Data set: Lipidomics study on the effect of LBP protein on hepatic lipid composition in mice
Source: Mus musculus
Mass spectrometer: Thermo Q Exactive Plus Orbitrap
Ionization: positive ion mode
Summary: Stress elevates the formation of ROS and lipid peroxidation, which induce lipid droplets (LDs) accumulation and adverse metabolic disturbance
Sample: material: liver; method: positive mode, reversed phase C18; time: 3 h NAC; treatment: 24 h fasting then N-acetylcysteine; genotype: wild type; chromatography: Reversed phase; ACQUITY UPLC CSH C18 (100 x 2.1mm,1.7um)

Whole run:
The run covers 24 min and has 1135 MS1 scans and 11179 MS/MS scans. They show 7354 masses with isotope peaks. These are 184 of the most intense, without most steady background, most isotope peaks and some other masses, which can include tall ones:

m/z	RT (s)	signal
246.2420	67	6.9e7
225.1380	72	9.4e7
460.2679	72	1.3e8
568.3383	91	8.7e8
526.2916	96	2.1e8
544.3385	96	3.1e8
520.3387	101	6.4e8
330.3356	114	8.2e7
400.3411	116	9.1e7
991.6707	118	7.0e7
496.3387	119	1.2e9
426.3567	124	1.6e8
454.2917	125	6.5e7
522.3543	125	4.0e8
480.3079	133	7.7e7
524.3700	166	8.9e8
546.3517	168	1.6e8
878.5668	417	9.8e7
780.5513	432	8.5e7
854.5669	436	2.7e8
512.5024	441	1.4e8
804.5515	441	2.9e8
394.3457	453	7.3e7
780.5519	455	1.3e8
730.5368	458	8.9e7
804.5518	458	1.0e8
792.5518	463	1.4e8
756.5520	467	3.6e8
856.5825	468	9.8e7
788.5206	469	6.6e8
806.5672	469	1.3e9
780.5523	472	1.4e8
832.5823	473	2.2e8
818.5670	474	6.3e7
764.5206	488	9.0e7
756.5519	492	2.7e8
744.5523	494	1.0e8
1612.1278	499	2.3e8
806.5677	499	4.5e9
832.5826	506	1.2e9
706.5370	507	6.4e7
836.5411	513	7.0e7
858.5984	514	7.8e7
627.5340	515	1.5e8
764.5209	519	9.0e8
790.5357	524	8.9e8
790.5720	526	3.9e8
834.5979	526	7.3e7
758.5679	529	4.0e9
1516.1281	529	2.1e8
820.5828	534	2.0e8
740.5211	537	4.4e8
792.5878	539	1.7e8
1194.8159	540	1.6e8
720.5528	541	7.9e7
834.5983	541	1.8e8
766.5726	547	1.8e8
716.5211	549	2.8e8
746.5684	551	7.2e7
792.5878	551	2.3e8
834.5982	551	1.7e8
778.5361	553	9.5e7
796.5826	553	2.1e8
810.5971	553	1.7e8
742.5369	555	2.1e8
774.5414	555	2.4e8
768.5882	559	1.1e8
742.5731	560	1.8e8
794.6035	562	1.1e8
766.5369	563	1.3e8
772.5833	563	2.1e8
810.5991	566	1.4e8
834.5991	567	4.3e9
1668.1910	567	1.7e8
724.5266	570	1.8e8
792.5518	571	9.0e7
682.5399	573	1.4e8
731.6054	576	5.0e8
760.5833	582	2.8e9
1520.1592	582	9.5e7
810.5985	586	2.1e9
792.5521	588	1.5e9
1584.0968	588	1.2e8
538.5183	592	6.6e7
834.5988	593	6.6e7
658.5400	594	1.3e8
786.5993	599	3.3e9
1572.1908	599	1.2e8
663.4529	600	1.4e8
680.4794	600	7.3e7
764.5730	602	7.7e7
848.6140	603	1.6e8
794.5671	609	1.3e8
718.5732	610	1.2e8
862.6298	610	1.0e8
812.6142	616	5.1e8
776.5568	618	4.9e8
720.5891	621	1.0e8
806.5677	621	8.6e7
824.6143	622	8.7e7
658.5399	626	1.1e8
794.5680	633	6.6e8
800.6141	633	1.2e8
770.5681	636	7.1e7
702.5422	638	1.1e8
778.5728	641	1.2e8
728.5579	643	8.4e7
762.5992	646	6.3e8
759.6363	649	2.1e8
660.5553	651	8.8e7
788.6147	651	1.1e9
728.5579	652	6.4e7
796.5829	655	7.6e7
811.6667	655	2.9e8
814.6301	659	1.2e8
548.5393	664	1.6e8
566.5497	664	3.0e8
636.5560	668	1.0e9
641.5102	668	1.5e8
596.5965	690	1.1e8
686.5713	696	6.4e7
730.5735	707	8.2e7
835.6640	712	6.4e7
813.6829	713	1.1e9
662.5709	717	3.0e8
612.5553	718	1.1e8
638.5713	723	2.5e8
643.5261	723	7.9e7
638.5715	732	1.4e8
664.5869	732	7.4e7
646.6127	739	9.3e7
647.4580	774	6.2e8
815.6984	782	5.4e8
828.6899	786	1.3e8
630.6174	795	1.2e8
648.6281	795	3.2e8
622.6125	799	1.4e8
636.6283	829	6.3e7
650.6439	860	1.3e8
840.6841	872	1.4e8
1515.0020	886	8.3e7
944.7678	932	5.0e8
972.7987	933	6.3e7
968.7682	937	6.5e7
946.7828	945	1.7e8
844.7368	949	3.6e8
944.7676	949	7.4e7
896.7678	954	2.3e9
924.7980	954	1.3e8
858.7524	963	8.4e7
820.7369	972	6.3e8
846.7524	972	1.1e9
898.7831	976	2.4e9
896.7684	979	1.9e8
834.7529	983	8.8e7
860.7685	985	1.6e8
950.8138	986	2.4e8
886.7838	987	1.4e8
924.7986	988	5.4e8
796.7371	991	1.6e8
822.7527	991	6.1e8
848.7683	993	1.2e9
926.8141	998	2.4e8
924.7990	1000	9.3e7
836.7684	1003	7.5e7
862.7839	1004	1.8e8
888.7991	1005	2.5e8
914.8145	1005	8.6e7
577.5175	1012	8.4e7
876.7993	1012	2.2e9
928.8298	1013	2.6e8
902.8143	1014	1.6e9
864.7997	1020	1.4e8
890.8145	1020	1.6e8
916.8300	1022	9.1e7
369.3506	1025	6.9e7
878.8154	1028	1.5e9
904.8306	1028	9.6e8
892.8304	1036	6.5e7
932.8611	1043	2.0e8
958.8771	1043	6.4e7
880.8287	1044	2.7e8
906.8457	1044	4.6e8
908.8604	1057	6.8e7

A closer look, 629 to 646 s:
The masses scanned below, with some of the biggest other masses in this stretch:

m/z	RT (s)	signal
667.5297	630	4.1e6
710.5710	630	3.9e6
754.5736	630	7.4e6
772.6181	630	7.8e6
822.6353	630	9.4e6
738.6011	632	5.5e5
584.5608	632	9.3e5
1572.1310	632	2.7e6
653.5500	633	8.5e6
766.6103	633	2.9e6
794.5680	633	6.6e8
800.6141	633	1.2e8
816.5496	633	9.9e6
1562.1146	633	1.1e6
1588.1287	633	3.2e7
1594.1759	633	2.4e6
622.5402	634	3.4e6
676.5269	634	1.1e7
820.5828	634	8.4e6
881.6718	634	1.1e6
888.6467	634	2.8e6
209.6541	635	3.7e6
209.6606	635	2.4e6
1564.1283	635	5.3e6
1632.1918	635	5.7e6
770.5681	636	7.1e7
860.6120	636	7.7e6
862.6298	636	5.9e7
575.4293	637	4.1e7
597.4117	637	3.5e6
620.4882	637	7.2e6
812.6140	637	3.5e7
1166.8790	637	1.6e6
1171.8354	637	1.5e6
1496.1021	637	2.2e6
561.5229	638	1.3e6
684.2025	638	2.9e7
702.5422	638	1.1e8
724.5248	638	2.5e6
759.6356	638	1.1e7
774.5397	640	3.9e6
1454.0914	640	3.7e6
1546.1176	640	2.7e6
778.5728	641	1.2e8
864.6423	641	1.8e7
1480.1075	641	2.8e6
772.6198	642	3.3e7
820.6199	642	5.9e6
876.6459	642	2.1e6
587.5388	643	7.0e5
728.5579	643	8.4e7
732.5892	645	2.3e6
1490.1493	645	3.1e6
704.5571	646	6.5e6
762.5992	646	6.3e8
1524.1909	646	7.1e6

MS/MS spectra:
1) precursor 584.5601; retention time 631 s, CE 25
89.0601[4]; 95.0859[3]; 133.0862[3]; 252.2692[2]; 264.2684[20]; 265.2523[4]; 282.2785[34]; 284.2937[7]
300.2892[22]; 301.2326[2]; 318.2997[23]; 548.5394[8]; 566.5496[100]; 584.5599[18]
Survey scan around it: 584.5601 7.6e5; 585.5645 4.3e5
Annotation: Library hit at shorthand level: Cer 36:0;O3 | C36H73NO4 | [M+H]+. (ceramide).
Fragment ions: m/z 95.0859 C7H11+ | m/z 252.2692 C17H34N+ | m/z 264.2684 C18H34N+ | m/z 265.2523 C18H33O+ | m/z 282.2785 C18H36NO+ | m/z 300.2892 C18H38NO2+ | m/z 318.2997 C18H40NO3+ | m/z 548.5394 C36H70NO2+ (2 H2O lost) | m/z 566.5496 C36H72NO3+ (H2O lost) | m/z 584.5599 precursor

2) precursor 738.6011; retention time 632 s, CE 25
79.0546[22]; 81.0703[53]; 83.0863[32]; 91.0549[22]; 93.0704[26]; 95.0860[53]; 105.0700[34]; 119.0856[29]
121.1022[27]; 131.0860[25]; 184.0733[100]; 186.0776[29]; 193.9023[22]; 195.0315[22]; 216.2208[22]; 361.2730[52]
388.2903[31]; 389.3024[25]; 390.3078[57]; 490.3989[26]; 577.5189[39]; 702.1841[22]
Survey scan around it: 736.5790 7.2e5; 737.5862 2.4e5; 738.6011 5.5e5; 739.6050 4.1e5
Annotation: Fragments with one fitting formula: 131.0860 C10H11+, 119.0856 C9H11+, 105.0700 C8H9+, 95.0860 C7H11+, 93.0704 C7H9+, 91.0549 C7H7+, 83.0863 C6H11+, 81.0703 C6H9+, 79.0546 C6H7+.

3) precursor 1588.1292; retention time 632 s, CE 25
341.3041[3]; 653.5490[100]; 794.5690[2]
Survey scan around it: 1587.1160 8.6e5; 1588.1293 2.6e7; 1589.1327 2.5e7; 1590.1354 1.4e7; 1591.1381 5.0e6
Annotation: Ion formula C90H161N2O16P2+; adduct and structure open. This ion alone may not settle the call. Much of the strong signal is not assigned to this ion.

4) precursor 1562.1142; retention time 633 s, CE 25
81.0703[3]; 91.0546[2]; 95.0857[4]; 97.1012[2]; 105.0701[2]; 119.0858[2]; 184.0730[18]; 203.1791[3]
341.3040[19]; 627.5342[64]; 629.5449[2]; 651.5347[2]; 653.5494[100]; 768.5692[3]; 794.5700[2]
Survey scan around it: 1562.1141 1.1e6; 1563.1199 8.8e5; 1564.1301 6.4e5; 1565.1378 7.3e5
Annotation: Ion formula probably C86H160N2NaO16P2+. This ion alone may not settle the call. Much of the strong signal is not assigned to this ion.

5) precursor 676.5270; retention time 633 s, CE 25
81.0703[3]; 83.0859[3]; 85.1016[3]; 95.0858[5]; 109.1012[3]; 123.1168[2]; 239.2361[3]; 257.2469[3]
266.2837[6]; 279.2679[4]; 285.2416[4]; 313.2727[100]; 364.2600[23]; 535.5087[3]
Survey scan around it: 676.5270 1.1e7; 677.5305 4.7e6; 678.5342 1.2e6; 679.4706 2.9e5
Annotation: Ion formula C37H75NO7P+; adduct and structure open.

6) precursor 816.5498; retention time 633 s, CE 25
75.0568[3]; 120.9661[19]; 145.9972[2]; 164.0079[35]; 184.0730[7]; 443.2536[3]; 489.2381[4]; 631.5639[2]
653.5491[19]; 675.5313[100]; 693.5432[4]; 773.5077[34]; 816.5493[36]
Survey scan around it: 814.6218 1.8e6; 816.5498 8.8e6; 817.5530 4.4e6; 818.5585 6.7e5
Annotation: Ion formula C45H80NNaO8P+; adduct and structure open.

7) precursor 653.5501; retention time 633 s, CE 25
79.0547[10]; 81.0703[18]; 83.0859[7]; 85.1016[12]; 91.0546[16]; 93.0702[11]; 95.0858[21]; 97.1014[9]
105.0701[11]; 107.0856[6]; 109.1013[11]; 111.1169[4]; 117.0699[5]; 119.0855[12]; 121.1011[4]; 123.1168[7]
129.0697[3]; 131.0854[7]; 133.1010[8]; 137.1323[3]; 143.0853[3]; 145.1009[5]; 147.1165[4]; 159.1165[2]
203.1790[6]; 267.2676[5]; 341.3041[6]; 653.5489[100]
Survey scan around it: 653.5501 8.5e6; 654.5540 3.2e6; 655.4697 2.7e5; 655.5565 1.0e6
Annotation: Ion formula probably C43H73O4+. Class: Glycerolipids.
Fragment ions: m/z 79.0547 C6H7+ | m/z 81.0703 C6H9+ | m/z 83.0859 C6H11+ | m/z 85.1016 C6H13+ | m/z 91.0546 C7H7+ | m/z 93.0702 C7H9+ | m/z 95.0858 C7H11+ | m/z 97.1014 C7H13+ | m/z 105.0701 C8H9+ | m/z 107.0856 C8H11+ | m/z 109.1013 C8H13+ | m/z 111.1169 C8H15+ | m/z 117.0699 C9H9+ | m/z 119.0855 C9H11+ | m/z 121.1011 C9H13+ | m/z 123.1168 C9H15+ | m/z 129.0697 C10H9+ | m/z 131.0854 C10H11+ | m/z 133.1010 C10H13+ | m/z 137.1323 C10H17+ | m/z 143.0853 C11H11+ | m/z 145.1009 C11H13+ | m/z 147.1165 C11H15+ | m/z 159.1165 C12H15+ | m/z 203.1790 C15H23+ | m/z 267.2676 C18H35O+ | m/z 341.3041 C21H41O3+ | m/z 653.5489 precursor

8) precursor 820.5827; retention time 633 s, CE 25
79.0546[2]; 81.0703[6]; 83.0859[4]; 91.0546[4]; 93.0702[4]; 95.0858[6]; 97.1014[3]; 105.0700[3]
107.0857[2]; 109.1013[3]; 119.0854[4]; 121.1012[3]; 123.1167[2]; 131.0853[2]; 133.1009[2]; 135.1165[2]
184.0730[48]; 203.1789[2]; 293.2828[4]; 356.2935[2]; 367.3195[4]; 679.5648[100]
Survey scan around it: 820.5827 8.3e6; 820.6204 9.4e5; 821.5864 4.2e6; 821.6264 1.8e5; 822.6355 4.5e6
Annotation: Ion formula C47H83NO8P+; adduct and structure open.

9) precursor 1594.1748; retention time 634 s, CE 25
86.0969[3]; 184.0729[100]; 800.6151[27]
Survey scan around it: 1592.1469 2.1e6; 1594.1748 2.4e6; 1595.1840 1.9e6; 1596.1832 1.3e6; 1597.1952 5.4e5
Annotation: Lipid PC 36:2 (C44H84NO8P, [2M+Na]+); chains and positions are not fixed. This ion alone may not settle the call.

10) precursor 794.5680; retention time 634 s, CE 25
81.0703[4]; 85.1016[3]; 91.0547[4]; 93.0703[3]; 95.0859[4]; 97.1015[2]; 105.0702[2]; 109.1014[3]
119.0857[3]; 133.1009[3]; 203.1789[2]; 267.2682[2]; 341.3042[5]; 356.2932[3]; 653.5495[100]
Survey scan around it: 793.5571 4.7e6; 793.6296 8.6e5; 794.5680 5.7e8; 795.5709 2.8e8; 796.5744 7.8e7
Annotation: Fragments are those of a phosphatidylethanolamine. Mass fits PE 40:5, C45H80NO8P, as [M+H]+.
Fragment ions: m/z 81.0703 C6H9+ | m/z 95.0859 C7H11+ | m/z 341.3042 C21H41O3+

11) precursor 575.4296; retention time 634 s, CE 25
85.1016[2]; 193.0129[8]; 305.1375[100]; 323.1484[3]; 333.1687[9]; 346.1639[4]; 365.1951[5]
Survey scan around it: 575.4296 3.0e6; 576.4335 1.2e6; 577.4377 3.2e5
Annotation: Ion formula C35H59O6+; adduct and structure open.

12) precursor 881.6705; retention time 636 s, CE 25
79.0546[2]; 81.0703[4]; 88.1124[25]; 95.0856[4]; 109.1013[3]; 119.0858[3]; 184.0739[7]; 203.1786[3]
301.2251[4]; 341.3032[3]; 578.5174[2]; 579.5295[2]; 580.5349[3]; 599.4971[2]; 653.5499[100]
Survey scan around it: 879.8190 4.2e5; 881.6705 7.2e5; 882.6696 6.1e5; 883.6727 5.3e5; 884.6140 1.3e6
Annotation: Ion formula probably C50H94N2O8P+. This ion alone may not settle the call.
Fragment ions: m/z 81.0703 C6H9+ | m/z 88.1124 C5H14N+ | m/z 184.0739 C5H15NO4P+

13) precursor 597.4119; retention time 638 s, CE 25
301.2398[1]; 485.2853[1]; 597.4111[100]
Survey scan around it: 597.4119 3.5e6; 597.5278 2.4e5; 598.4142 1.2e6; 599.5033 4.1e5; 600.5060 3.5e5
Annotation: Comes out with scan 11, and together they fit one molecule, C35H58O6, as [M+H]+ there and [M+Na]+ here. So this ion is probably C35H58NaO6+.

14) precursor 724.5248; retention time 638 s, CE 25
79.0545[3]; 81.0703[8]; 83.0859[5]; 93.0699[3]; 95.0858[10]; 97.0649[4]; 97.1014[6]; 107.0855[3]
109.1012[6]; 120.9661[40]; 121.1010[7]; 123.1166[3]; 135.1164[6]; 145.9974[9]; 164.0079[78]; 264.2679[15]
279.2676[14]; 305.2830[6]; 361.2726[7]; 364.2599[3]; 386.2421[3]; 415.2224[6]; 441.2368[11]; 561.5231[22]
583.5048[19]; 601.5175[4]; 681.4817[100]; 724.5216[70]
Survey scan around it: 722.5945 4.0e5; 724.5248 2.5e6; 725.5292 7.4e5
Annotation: Fragments with one fitting formula: 135.1164 C10H15+, 121.1010 C9H13+, 109.1012 C8H13+, 97.1014 C7H13+, 95.0858 C7H11+, 83.0859 C6H11+, 81.0703 C6H9+.

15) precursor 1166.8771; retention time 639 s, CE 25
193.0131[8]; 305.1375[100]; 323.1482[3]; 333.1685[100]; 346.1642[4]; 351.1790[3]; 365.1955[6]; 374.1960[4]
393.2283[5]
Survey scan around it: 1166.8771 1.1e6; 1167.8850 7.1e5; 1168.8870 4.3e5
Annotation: Comes out with scan 11, and the two masses fit one molecule, C35H58O6, as [M+H]+ there and [2M+NH4]+ here. That would make the ion C70H120NO12+.

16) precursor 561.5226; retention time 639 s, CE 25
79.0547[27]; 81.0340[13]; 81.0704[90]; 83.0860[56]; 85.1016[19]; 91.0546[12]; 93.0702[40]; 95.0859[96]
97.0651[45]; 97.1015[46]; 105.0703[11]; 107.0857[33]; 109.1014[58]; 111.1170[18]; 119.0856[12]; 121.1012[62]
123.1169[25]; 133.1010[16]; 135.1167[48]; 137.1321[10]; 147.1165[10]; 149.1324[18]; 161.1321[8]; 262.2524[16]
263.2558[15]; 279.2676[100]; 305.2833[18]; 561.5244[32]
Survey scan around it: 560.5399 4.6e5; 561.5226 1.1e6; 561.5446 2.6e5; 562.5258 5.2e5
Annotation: Ion formula probably C37H69O3+.
Fragment ions: m/z 79.0547 C6H7+ | m/z 81.0340 C5H5O+ | m/z 81.0704 C6H9+ | m/z 83.0860 C6H11+ | m/z 85.1016 C6H13+ | m/z 91.0546 C7H7+ | m/z 93.0702 C7H9+ | m/z 95.0859 C7H11+ | m/z 97.0651 C6H9O+ | m/z 97.1015 C7H13+ | m/z 105.0703 C8H9+ | m/z 107.0857 C8H11+ | m/z 109.1014 C8H13+ | m/z 111.1170 C8H15+ | m/z 119.0856 C9H11+ | m/z 121.1012 C9H13+ | m/z 123.1169 C9H15+ | m/z 133.1010 C10H13+ | m/z 135.1167 C10H15+ | m/z 137.1321 C10H17+ | m/z 147.1165 C11H15+ | m/z 149.1324 C11H17+ | m/z 161.1321 C12H17+ | m/z 279.2676 C19H35O+ | m/z 305.2833 C21H37O+ | m/z 561.5244 precursor

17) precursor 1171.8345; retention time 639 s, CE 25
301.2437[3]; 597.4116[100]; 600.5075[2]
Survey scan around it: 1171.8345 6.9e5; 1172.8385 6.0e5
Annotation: Appears at about the same time as scan 11, and together they fit one molecule, C35H58O6, as [M+H]+ there and [2M+Na]+ here. The ion is then C70H116NaO12+.

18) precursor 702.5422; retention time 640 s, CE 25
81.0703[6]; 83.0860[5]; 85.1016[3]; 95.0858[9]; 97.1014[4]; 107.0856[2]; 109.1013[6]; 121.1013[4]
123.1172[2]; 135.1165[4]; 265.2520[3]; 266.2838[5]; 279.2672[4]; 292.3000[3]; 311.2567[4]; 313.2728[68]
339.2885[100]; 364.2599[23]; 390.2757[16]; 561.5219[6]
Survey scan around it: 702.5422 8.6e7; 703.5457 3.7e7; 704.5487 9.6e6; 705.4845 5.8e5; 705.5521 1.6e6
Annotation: C39H77NO7P+; most likely C39H76NO7P as [M+H]+. No structure assigned. Class: Glycerophospholipids.
Fragment ions: m/z 81.0703 C6H9+ | m/z 83.0860 C6H11+ | m/z 95.0858 C7H11+ | m/z 109.1013 C8H13+ | m/z 121.1013 C9H13+ | m/z 135.1165 C10H15+ | m/z 266.2838 C18H36N+ | m/z 339.2885 C21H39O3+ | m/z 364.2599 C22H36O4+• | m/z 390.2757 C20H41NO4P+

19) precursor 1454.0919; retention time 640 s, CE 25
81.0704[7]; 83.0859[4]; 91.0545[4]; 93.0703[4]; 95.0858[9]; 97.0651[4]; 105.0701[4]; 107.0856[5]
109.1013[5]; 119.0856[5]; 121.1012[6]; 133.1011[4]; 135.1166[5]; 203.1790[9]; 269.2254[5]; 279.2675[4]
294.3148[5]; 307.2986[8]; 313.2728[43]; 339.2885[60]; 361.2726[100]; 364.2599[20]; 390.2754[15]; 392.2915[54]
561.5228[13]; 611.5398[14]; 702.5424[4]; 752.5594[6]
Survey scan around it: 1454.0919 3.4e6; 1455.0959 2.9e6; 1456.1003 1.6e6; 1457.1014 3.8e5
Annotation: Fragments with one fitting formula: 121.1012 C9H13+, 119.0856 C9H11+, 95.0858 C7H11+, 81.0704 C6H9+.

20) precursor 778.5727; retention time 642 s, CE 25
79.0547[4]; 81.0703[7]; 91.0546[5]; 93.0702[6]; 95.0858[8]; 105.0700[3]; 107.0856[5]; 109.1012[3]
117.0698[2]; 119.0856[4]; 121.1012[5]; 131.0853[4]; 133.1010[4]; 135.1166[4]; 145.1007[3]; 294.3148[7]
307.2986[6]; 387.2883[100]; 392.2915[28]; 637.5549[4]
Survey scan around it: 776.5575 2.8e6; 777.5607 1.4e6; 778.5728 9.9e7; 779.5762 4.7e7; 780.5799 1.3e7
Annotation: Ion formula C45H81NO7P+; adduct and structure open.

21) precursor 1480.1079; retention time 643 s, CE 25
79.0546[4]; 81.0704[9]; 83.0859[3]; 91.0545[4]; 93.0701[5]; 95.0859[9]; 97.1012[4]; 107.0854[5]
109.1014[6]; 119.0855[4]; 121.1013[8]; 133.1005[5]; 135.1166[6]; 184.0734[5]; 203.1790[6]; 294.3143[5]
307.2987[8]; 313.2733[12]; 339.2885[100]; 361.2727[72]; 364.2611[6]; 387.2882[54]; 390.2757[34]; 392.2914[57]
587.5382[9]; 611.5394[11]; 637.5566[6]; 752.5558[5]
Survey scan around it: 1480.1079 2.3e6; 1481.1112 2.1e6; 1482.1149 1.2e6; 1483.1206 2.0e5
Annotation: Fragments with one fitting formula: 135.1166 C10H15+, 121.1013 C9H13+, 109.1014 C8H13+, 95.0859 C7H11+, 93.0701 C7H9+, 81.0704 C6H9+.

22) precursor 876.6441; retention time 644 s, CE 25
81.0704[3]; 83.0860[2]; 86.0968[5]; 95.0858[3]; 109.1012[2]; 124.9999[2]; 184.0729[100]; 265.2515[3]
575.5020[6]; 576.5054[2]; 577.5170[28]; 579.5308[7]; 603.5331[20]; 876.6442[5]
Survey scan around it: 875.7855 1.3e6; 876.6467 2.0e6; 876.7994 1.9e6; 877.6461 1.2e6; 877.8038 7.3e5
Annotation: Ion formula probably C51H91NO8P+. Class: Glycerophospholipids.
Fragment ions: m/z 86.0968 C5H12N+ | m/z 184.0729 C5H15NO4P+ | m/z 575.5020 C37H67O4+ | m/z 603.5331 C39H71O4+ | m/z 876.6442 precursor

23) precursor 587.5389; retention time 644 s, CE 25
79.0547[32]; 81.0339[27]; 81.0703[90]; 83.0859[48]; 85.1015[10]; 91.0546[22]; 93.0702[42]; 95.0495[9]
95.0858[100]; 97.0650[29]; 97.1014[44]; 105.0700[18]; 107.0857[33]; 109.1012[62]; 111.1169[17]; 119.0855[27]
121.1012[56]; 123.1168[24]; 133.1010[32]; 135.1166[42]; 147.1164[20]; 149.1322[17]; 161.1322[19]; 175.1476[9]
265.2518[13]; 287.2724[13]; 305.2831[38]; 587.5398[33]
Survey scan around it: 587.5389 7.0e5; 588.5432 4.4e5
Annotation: Ion formula probably C39H71O3+.
Fragment ions: m/z 79.0547 C6H7+ | m/z 81.0339 C5H5O+ | m/z 81.0703 C6H9+ | m/z 83.0859 C6H11+ | m/z 85.1015 C6H13+ | m/z 91.0546 C7H7+ | m/z 93.0702 C7H9+ | m/z 95.0495 C6H7O+ | m/z 95.0858 C7H11+ | m/z 97.0650 C6H9O+ | m/z 97.1014 C7H13+ | m/z 105.0700 C8H9+ | m/z 107.0857 C8H11+ | m/z 109.1012 C8H13+ | m/z 111.1169 C8H15+ | m/z 119.0855 C9H11+ | m/z 121.1012 C9H13+ | m/z 123.1168 C9H15+ | m/z 133.1010 C10H13+ | m/z 135.1166 C10H15+ | m/z 147.1164 C11H15+ | m/z 149.1322 C11H17+ | m/z 161.1322 C12H17+ | m/z 175.1476 C13H19+ | m/z 305.2831 C21H37O+ | m/z 587.5398 precursor

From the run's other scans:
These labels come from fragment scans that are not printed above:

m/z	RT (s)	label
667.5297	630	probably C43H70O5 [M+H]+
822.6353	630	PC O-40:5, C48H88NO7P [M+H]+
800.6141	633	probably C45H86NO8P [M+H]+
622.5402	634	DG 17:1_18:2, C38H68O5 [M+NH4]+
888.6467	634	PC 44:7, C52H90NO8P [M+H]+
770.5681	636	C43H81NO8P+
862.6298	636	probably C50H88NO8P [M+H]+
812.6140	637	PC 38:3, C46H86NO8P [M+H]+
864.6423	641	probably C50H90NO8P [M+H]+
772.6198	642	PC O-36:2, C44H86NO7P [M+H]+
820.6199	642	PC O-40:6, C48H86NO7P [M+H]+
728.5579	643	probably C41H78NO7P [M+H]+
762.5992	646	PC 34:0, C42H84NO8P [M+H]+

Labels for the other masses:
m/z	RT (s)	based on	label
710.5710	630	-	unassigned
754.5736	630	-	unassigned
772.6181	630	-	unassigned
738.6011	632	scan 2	unassigned
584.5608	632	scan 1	putatively Cer 36:0;O3, C36H73NO4 [M+H]+
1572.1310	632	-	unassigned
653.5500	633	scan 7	tentatively C43H73O4+
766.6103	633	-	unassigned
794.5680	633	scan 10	PE 40:5, C45H80NO8P [M+H]+
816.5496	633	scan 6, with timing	probably [M+Na]+ of the molecule that gives 794.5680 (PE 40:5)
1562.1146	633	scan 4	tentatively C86H160N2NaO16P2+ (the spectrum may be mixed)
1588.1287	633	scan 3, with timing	probably [2M+H]+ of the molecule that gives 794.5680 (PE 40:5)
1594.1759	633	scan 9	likely PC 36:2, C44H84NO8P [2M+Na]+
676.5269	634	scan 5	probably C37H75NO7P+
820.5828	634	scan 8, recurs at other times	probably C47H83NO8P+ (perhaps background, or a peak's tail)
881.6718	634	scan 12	tentatively C50H94N2O8P+
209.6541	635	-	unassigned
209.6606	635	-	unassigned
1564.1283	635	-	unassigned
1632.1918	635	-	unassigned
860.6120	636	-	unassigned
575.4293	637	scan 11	probably C35H59O6+, which with 597.4117, 1171.8354 and 1166.8790 fits [M+H]+ of C35H58O6
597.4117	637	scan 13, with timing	probably [M+Na]+ of the molecule that gives 575.4293 (C35H58O6)
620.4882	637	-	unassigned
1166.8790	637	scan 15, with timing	probably [2M+NH4]+ of the molecule that gives 575.4293 (C35H58O6)
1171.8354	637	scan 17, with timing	probably [2M+Na]+ of the molecule that gives 575.4293 (C35H58O6)
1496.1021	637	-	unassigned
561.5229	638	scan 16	tentatively C37H69O3+
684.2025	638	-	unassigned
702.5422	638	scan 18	probably C39H76NO7P [M+H]+
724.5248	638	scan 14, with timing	probably [M+Na]+ of the molecule that gives 702.5422 (C39H76NO7P)
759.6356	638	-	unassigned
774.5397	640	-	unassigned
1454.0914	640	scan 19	unassigned
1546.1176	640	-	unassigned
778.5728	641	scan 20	probably C45H81NO7P+
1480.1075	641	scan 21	unassigned
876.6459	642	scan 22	tentatively C51H91NO8P+
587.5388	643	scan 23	tentatively C39H71O3+
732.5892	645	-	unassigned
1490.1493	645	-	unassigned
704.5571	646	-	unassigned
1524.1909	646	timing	probably [2M+H]+ of the molecule that gives 762.5992 (PC 34:0)

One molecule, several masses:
- At 633 s, 3 masses probably come from one molecule, PE 40:5 (C45H80NO8P): 794.5680 [M+H]+, 816.5496 [M+Na]+ and 1588.1287 [2M+H]+.
- At 637 s, 4 masses probably come from one molecule, C35H58O6: 575.4293 [M+H]+, 597.4117 [M+Na]+, 1171.8354 [2M+Na]+ and 1166.8790 [2M+NH4]+.
- At 638 s, 2 masses probably come from one molecule, C39H76NO7P: 702.5422 [M+H]+ and 724.5248 [M+Na]+.
- At 646 s, 2 masses probably come from one molecule, PC 34:0 (C42H84NO8P): 762.5992 [M+H]+ and 1524.1909 [2M+H]+.